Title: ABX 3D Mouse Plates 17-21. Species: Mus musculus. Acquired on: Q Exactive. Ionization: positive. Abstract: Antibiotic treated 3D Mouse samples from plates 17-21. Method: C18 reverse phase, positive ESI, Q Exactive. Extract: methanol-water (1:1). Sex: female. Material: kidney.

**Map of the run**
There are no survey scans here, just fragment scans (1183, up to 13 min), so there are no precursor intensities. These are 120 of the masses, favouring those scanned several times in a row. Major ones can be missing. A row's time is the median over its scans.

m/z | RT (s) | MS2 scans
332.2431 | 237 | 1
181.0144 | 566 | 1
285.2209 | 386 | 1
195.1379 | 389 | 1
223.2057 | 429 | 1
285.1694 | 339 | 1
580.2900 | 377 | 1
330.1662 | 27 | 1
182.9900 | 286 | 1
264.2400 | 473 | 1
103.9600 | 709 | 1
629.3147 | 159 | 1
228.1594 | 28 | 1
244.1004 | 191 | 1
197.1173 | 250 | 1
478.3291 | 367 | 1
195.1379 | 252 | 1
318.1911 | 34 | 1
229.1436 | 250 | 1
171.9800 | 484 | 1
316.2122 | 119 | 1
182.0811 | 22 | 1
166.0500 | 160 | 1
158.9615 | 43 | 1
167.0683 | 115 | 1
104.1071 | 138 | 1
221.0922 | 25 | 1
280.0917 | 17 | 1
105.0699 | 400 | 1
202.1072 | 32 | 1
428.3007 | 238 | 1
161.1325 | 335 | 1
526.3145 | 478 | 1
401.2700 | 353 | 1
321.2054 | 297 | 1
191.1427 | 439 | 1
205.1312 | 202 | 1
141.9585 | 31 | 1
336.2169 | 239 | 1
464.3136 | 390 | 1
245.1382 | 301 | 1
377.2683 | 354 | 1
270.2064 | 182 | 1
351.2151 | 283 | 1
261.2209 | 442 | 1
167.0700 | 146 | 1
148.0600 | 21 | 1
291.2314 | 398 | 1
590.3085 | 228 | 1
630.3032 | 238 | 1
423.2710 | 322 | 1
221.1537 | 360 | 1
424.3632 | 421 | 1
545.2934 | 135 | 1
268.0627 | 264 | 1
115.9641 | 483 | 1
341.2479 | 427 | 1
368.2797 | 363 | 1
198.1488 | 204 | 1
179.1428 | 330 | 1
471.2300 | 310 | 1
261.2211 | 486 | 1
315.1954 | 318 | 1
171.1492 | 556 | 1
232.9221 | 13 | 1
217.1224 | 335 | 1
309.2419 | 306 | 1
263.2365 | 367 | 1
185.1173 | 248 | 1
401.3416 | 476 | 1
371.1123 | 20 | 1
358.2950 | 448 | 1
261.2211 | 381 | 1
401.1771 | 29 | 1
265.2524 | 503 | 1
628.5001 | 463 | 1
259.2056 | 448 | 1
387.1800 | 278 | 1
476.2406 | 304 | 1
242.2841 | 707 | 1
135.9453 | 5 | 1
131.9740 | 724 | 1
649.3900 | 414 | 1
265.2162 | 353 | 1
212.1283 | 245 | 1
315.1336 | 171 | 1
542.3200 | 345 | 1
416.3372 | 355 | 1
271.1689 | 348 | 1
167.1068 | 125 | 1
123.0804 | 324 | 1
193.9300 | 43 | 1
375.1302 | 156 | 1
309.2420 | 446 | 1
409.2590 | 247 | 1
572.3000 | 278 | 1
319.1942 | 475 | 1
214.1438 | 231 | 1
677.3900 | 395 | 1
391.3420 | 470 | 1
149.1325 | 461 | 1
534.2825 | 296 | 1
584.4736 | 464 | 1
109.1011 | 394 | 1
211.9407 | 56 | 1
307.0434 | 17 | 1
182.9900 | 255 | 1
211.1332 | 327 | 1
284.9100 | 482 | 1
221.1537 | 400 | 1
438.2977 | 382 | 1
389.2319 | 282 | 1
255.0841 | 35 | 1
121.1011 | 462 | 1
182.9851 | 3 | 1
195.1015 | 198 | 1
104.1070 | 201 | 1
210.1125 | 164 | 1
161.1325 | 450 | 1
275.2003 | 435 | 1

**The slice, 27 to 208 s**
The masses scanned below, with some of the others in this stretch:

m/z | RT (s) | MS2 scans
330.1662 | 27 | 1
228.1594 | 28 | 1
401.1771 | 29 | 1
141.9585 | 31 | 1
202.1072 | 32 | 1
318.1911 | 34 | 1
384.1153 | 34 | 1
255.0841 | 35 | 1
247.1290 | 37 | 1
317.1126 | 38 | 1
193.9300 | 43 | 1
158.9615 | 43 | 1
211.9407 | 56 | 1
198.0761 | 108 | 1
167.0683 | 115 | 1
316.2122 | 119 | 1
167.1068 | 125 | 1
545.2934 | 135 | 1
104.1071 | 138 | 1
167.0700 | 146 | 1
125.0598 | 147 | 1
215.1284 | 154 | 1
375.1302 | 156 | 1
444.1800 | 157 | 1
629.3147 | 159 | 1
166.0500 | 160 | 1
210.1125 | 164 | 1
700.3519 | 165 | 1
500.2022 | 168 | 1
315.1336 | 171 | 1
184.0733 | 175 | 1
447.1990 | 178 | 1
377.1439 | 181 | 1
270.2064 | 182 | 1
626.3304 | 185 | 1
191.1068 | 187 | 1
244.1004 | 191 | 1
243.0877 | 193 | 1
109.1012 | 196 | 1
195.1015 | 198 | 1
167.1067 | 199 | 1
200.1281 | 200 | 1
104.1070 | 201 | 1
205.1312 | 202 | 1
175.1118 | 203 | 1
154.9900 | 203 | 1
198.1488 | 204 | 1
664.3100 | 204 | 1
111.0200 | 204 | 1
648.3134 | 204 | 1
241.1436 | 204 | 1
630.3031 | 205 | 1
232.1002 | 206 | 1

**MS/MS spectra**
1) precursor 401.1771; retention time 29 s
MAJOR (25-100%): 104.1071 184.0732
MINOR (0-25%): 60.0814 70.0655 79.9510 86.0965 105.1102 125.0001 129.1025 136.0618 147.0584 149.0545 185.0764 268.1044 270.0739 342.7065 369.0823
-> Fragments with one fitting formula: 136.0618 C5H6N5+, 104.1071 C5H14NO+, 86.0965 C5H12N+, 70.0655 C4H8N+, 60.0814 C3H10N+. Possible markers: 104.1071 (choline). Candidate ion formulas, none certain: C15H33N2O6S2+ 0.09.

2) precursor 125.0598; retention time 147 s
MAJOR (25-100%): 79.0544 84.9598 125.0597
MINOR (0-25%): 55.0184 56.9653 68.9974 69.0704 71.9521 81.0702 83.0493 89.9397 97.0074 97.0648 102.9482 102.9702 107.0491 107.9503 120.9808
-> Best ion formula, uncertain: C7H9O2+.

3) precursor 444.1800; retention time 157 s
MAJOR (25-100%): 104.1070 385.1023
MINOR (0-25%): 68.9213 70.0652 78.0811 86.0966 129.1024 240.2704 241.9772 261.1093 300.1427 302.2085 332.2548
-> Likely formula C19H29N3O7S ([M+H]+, ion C19H30N3O7S+). This scan alone may not settle the call. (p = 0.86).
Structure candidates for C19H29N3O7S [M+H]+, most likely first: CCCCC=CC=CC(=O)NC(CCC(=O)NC(CS)C(=O)NCC(=O)O)C(=O)O (in silico) 0.15 | not listed 0.85
Assigned peaks: m/z 70.0652 C4H8N+ | m/z 86.0966 C5H12N+ | m/z 104.1070 C5H14NO+ | m/z 129.1024 C6H13N2O+ | m/z 300.1427 C18H22NOS+

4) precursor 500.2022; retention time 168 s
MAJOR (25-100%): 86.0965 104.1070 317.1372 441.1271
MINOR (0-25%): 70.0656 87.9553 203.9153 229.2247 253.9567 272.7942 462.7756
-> Fragments with one fitting formula: 104.1070 C5H14NO+, 86.0965 C5H12N+, 70.0656 C4H8N+. Possible markers: 104.1070 (choline), 86.0965 (leucine or isoleucine immonium).

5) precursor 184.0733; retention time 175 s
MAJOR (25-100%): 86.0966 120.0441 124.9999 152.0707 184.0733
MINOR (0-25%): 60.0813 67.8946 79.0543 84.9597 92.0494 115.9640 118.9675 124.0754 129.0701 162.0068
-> Composition C5H15NO4P+; not identified further.

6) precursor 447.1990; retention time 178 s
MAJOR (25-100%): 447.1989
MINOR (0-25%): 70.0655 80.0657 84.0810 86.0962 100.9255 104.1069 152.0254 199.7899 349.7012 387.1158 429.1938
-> Fragments with one fitting formula: 104.1069 C5H14NO+, 86.0962 C5H12N+, 84.0810 C5H10N+, 70.0655 C4H8N+. Possible markers: 104.1069 (choline), 86.0962 (leucine or isoleucine immonium), 84.0810 (lysine or pipecolate immonium).

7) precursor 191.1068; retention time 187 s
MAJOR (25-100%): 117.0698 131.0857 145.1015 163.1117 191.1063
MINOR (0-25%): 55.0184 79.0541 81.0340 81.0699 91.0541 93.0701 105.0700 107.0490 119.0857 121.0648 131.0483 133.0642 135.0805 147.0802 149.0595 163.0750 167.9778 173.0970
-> Composition C12H15O2+; not identified further. This scan alone may not settle the call. (p = 0.94).
Assigned peaks: m/z 55.0184 C3H3O+ loss of C9H12O | m/z 79.0541 C6H7+ loss of C6H8O2 | m/z 81.0340 C5H5O+ loss of C7H10O | m/z 81.0699 C6H9+ loss of C6H6O2 | m/z 91.0541 C7H7+ loss of C5H8O2 | m/z 93.0701 C7H9+ loss of C5H6O2 | m/z 105.0700 C8H9+ loss of C4H6O2 | m/z 107.0490 C7H7O+ loss of C5H8O | m/z 117.0698 C9H9+ loss of C3H6O2 | m/z 119.0857 C9H11+ loss of C3H4O2 | m/z 121.0648 C8H9O+ loss of C4H6O | m/z 131.0483 C9H7O+ loss of C3H8O | m/z 131.0857 C10H11+ loss of C2H4O2 | m/z 133.0642 C9H9O+ loss of C3H6O | m/z 135.0805 C9H11O+ loss of C3H4O | m/z 145.1015 C11H13+ loss of CH2O2 | m/z 147.0802 C10H11O+ loss of C2H4O | m/z 149.0595 C9H9O2+ loss of C3H6 | m/z 163.0750 C10H11O2+ loss of C2H4 | m/z 163.1117 C11H15O+ loss of CO | m/z 173.0970 C12H13O+ loss of H2O | m/z 191.1063 precursor

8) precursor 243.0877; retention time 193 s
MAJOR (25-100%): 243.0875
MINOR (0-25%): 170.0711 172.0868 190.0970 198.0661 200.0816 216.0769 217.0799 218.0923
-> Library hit: lumichrome; C12H10N4O2; [M+H]+; Cc1cc2nc3nc(O)nc(O)c3nc2cc1C.
Assigned peaks: m/z 172.0868 C10H10N3+ loss of C2HNO2 | m/z 198.0661 C11H8N3O+ loss of CH3NO | m/z 200.0816 C11H10N3O+ loss of HNCO | m/z 216.0769 C11H10N3O2+ loss of HCN | m/z 243.0875 precursor

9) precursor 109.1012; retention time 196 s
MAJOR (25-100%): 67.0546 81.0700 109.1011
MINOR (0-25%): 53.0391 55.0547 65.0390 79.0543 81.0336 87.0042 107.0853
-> Composition C8H13+; not identified further. (p = 1.00).
Assigned peaks: m/z 53.0391 C4H5+ loss of C4H8 | m/z 55.0547 C4H7+ loss of C4H6 | m/z 67.0546 C5H7+ loss of C3H6 | m/z 79.0543 C6H7+ loss of C2H6 | m/z 81.0700 C6H9+ loss of C2H4 | m/z 109.1011 precursor

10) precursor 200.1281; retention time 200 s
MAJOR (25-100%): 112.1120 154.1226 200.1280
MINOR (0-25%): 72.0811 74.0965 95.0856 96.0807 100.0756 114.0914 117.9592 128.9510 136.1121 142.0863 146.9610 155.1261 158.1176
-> Likely formula C10H17NO3 ([M+H]+, ion C10H18NO3+). (p = 0.96). Class: Carboxylic acids and derivatives.
Structure candidates for C10H17NO3 [M+H]+, most likely first: CC(=O)CC(C)=NC(C(=O)O)C(C)C (in silico) 0.15 | not listed 0.85
Assigned peaks: m/z 72.0811 C4H10N+ loss of C6H8O3 | m/z 74.0965 C4H12N+ loss of C6H6O3 | m/z 95.0856 C7H11+ loss of C3H7NO3 | m/z 96.0807 C6H10N+ loss of C4H8O3 | m/z 112.1120 C7H14N+ loss of C3H4O3 | m/z 136.1121 C9H14N+ loss of CH2O2 + H2O | m/z 154.1226 C9H16NO+ loss of CH2O2 | m/z 158.1176 C8H16NO2+ loss of C2H2O | m/z 200.1280 precursor

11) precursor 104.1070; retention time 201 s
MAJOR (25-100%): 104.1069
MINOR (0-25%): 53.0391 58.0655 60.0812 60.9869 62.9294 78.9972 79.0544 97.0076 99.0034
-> C5H14NO, seen as [M]+; assigned to Choline, C[N+](C)(C)CCO. (p = 0.94). Class: Organonitrogen compounds.
Structure candidates for C5H14NO [M]+, most likely first: Choline, C[N+](C)(C)CCO 0.94 | not listed 0.06
Assigned peaks: m/z 53.0391 C4H5+ | m/z 58.0655 C3H8N+ dimethyliminium | m/z 60.0812 C3H10N+ protonated trimethylamine | m/z 104.1069 precursor

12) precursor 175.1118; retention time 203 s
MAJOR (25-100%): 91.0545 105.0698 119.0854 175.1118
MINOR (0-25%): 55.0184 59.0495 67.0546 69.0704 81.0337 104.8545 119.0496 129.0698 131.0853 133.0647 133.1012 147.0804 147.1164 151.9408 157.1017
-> Composition C12H15O+; not identified further. (p = 1.00).
Assigned peaks: m/z 55.0184 C3H3O+ loss of C9H12 | m/z 59.0495 C3H7O+ loss of C9H8 | m/z 67.0546 C5H7+ loss of C7H8O | m/z 69.0704 C5H9+ loss of C7H6O | m/z 81.0337 C5H5O+ loss of C7H10 | m/z 91.0545 C7H7+ loss of C5H8O | m/z 105.0698 C8H9+ loss of C4H6O | m/z 119.0496 C8H7O+ loss of C4H8 | m/z 119.0854 C9H11+ loss of C3H4O | m/z 129.0698 C10H9+ loss of C2H6O | m/z 131.0853 C10H11+ loss of C2H4O | m/z 133.0647 C9H9O+ loss of C3H6 | m/z 133.1012 C10H13+ loss of C2H2O | m/z 147.0804 C10H11O+ loss of C2H4 | m/z 147.1164 C11H15+ loss of CO | m/z 157.1017 C12H13+ loss of H2O | m/z 175.1118 precursor

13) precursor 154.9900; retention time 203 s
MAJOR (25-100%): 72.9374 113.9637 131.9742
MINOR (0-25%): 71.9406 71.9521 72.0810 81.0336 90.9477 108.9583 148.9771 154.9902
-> Reads as inorganic or metal-containing ion. (p = 0.80)

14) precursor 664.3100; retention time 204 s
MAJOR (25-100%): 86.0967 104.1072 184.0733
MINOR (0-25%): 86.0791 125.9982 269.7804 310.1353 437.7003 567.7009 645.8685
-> Fragments with one fitting formula: 104.1072 C5H14NO+, 86.0967 C5H12N+. Possible markers: 104.1072 (choline).

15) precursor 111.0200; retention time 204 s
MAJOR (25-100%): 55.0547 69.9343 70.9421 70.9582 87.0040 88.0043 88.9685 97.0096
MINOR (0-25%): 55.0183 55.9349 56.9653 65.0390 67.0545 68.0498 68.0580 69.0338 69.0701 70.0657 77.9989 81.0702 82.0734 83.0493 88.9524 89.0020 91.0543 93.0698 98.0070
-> Fragments with one fitting formula: 55.0183 C3H3O+.

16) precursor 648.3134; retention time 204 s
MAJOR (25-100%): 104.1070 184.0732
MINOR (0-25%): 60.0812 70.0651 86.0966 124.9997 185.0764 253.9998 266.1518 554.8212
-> Fragments with one fitting formula: 104.1070 C5H14NO+, 86.0966 C5H12N+. Possible markers: 104.1070 (choline).

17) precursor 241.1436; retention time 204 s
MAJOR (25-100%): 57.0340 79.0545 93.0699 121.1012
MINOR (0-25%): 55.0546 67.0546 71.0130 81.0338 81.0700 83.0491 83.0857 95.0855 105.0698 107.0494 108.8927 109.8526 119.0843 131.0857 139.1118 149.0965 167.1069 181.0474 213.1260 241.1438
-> Composition C13H21O4+; not identified further. (p = 0.99).
Assigned peaks: m/z 57.0340 C3H5O+ loss of C10H16O3 | m/z 67.0546 C5H7+ loss of C8H14O4 | m/z 71.0130 C3H3O2+ loss of C10H18O2 | m/z 79.0545 C6H7+ loss of C7H14O4 | m/z 81.0338 C5H5O+ loss of C8H16O3 | m/z 81.0700 C6H9+ loss of C7H12O4 | m/z 83.0491 C5H7O+ loss of C8H14O3 | m/z 83.0857 C6H11+ loss of C7H10O4 | m/z 93.0699 C7H9+ loss of C6H12O4 | m/z 95.0855 C7H11+ loss of C6H10O4 | m/z 105.0698 C8H9+ loss of C5H12O4 | m/z 121.1012 C9H13+ loss of C4H8O4 | m/z 131.0857 C10H11+ | m/z 139.1118 C9H15O+ loss of C4H6O3 | m/z 149.0965 C10H13O+ loss of C3H8O3 | m/z 167.1069 C10H15O2+ loss of C3H6O2 | m/z 241.1438 precursor

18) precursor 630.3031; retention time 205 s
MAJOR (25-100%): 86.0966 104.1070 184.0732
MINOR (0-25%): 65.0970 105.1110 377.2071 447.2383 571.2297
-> Fragments with one fitting formula: 104.1070 C5H14NO+, 86.0966 C5H12N+. Possible markers: 104.1070 (choline). Candidate ion formulas, none certain: C35H45NNaO8+ 0.15.

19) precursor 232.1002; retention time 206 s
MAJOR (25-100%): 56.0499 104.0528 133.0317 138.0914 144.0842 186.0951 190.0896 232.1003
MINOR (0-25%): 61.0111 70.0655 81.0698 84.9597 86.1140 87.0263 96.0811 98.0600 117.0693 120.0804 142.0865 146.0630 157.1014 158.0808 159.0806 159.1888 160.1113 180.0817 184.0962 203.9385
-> Likely formula C10H17NO3S ([M+H]+, ion C10H18NO3S+). (p = 0.70). Class: Carboxylic acids and derivatives.
Structure candidates for C10H17NO3S [M+H]+, most likely first: CSCCC(NC(C)=CC(C)=O)C(=O)O (in silico) 0.19 | not listed 0.81
Assigned peaks: m/z 56.0499 C3H6N+ loss of C7H12O3S | m/z 61.0111 C2H5S+ loss of C8H13NO3 | m/z 70.0655 C4H8N+ loss of C6H10O3S | m/z 87.0263 C4H7S+ loss of C6H11NO3 | m/z 96.0811 C6H10N+ loss of C4H8O3S | m/z 104.0528 C4H10NS+ loss of C6H8O3 | m/z 120.0804 C8H10N+ | m/z 133.0317 C5H9O2S+ loss of C5H9NO | m/z 138.0914 C8H12NO+ loss of C2H6O2S | m/z 142.0865 C7H12NO2+ loss of C3H6OS | m/z 144.0842 C7H14NS+ loss of C3H4O3 | m/z 146.0630 C6H12NOS+ loss of C4H6O2 | m/z 158.0808 C7H12NO3+ loss of C3H6S | m/z 186.0951 C9H16NOS+ loss of CH2O2 | m/z 190.0896 C8H16NO2S+ loss of C2H2O | m/z 232.1003 precursor

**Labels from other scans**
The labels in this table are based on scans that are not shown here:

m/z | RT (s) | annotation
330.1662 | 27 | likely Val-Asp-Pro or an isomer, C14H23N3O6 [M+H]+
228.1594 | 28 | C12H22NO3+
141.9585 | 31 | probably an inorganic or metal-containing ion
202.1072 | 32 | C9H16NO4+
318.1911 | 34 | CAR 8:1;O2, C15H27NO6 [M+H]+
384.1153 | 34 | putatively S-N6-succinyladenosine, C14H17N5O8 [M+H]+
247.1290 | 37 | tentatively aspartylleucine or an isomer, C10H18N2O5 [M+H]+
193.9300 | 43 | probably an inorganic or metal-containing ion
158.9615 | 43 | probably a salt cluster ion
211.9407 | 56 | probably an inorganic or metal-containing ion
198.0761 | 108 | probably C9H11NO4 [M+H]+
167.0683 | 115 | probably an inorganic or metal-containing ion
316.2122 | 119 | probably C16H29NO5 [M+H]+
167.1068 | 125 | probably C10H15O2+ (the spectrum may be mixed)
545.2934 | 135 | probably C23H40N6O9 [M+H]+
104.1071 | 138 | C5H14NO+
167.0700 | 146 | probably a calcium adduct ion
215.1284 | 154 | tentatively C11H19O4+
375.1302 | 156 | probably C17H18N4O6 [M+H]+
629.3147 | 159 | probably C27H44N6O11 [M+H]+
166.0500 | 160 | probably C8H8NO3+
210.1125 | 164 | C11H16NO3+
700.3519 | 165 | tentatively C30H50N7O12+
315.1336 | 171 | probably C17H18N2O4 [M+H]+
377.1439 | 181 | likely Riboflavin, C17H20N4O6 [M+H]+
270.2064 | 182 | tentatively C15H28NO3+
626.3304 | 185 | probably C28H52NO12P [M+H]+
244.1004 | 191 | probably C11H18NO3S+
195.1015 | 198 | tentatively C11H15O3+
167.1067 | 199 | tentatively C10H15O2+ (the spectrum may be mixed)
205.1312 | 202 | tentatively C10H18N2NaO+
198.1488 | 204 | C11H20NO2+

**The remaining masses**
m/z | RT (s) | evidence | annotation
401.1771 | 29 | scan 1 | unknown
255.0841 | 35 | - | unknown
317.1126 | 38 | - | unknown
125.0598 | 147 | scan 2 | tentatively C7H9O2+
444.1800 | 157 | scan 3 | probably C19H29N3O7S [M+H]+
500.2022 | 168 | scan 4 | unknown
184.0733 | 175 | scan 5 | probably C5H15NO4P+
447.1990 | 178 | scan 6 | unknown
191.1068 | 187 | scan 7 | probably C12H15O2+
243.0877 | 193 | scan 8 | putatively lumichrome, C12H10N4O2 [M+H]+
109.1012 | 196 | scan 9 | C8H13+
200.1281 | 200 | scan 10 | probably C10H17NO3 [M+H]+
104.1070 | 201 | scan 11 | Choline, C5H14NO [M]+
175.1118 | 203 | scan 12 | C12H15O+
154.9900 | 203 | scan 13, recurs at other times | probably an inorganic or metal-containing ion (perhaps background, or a peak's tail)
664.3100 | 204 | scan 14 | unknown
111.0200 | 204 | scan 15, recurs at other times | unknown (perhaps background, or a peak's tail)
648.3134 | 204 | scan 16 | unknown
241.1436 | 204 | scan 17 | C13H21O4+
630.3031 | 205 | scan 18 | unknown
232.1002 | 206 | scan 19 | probably C10H17NO3S [M+H]+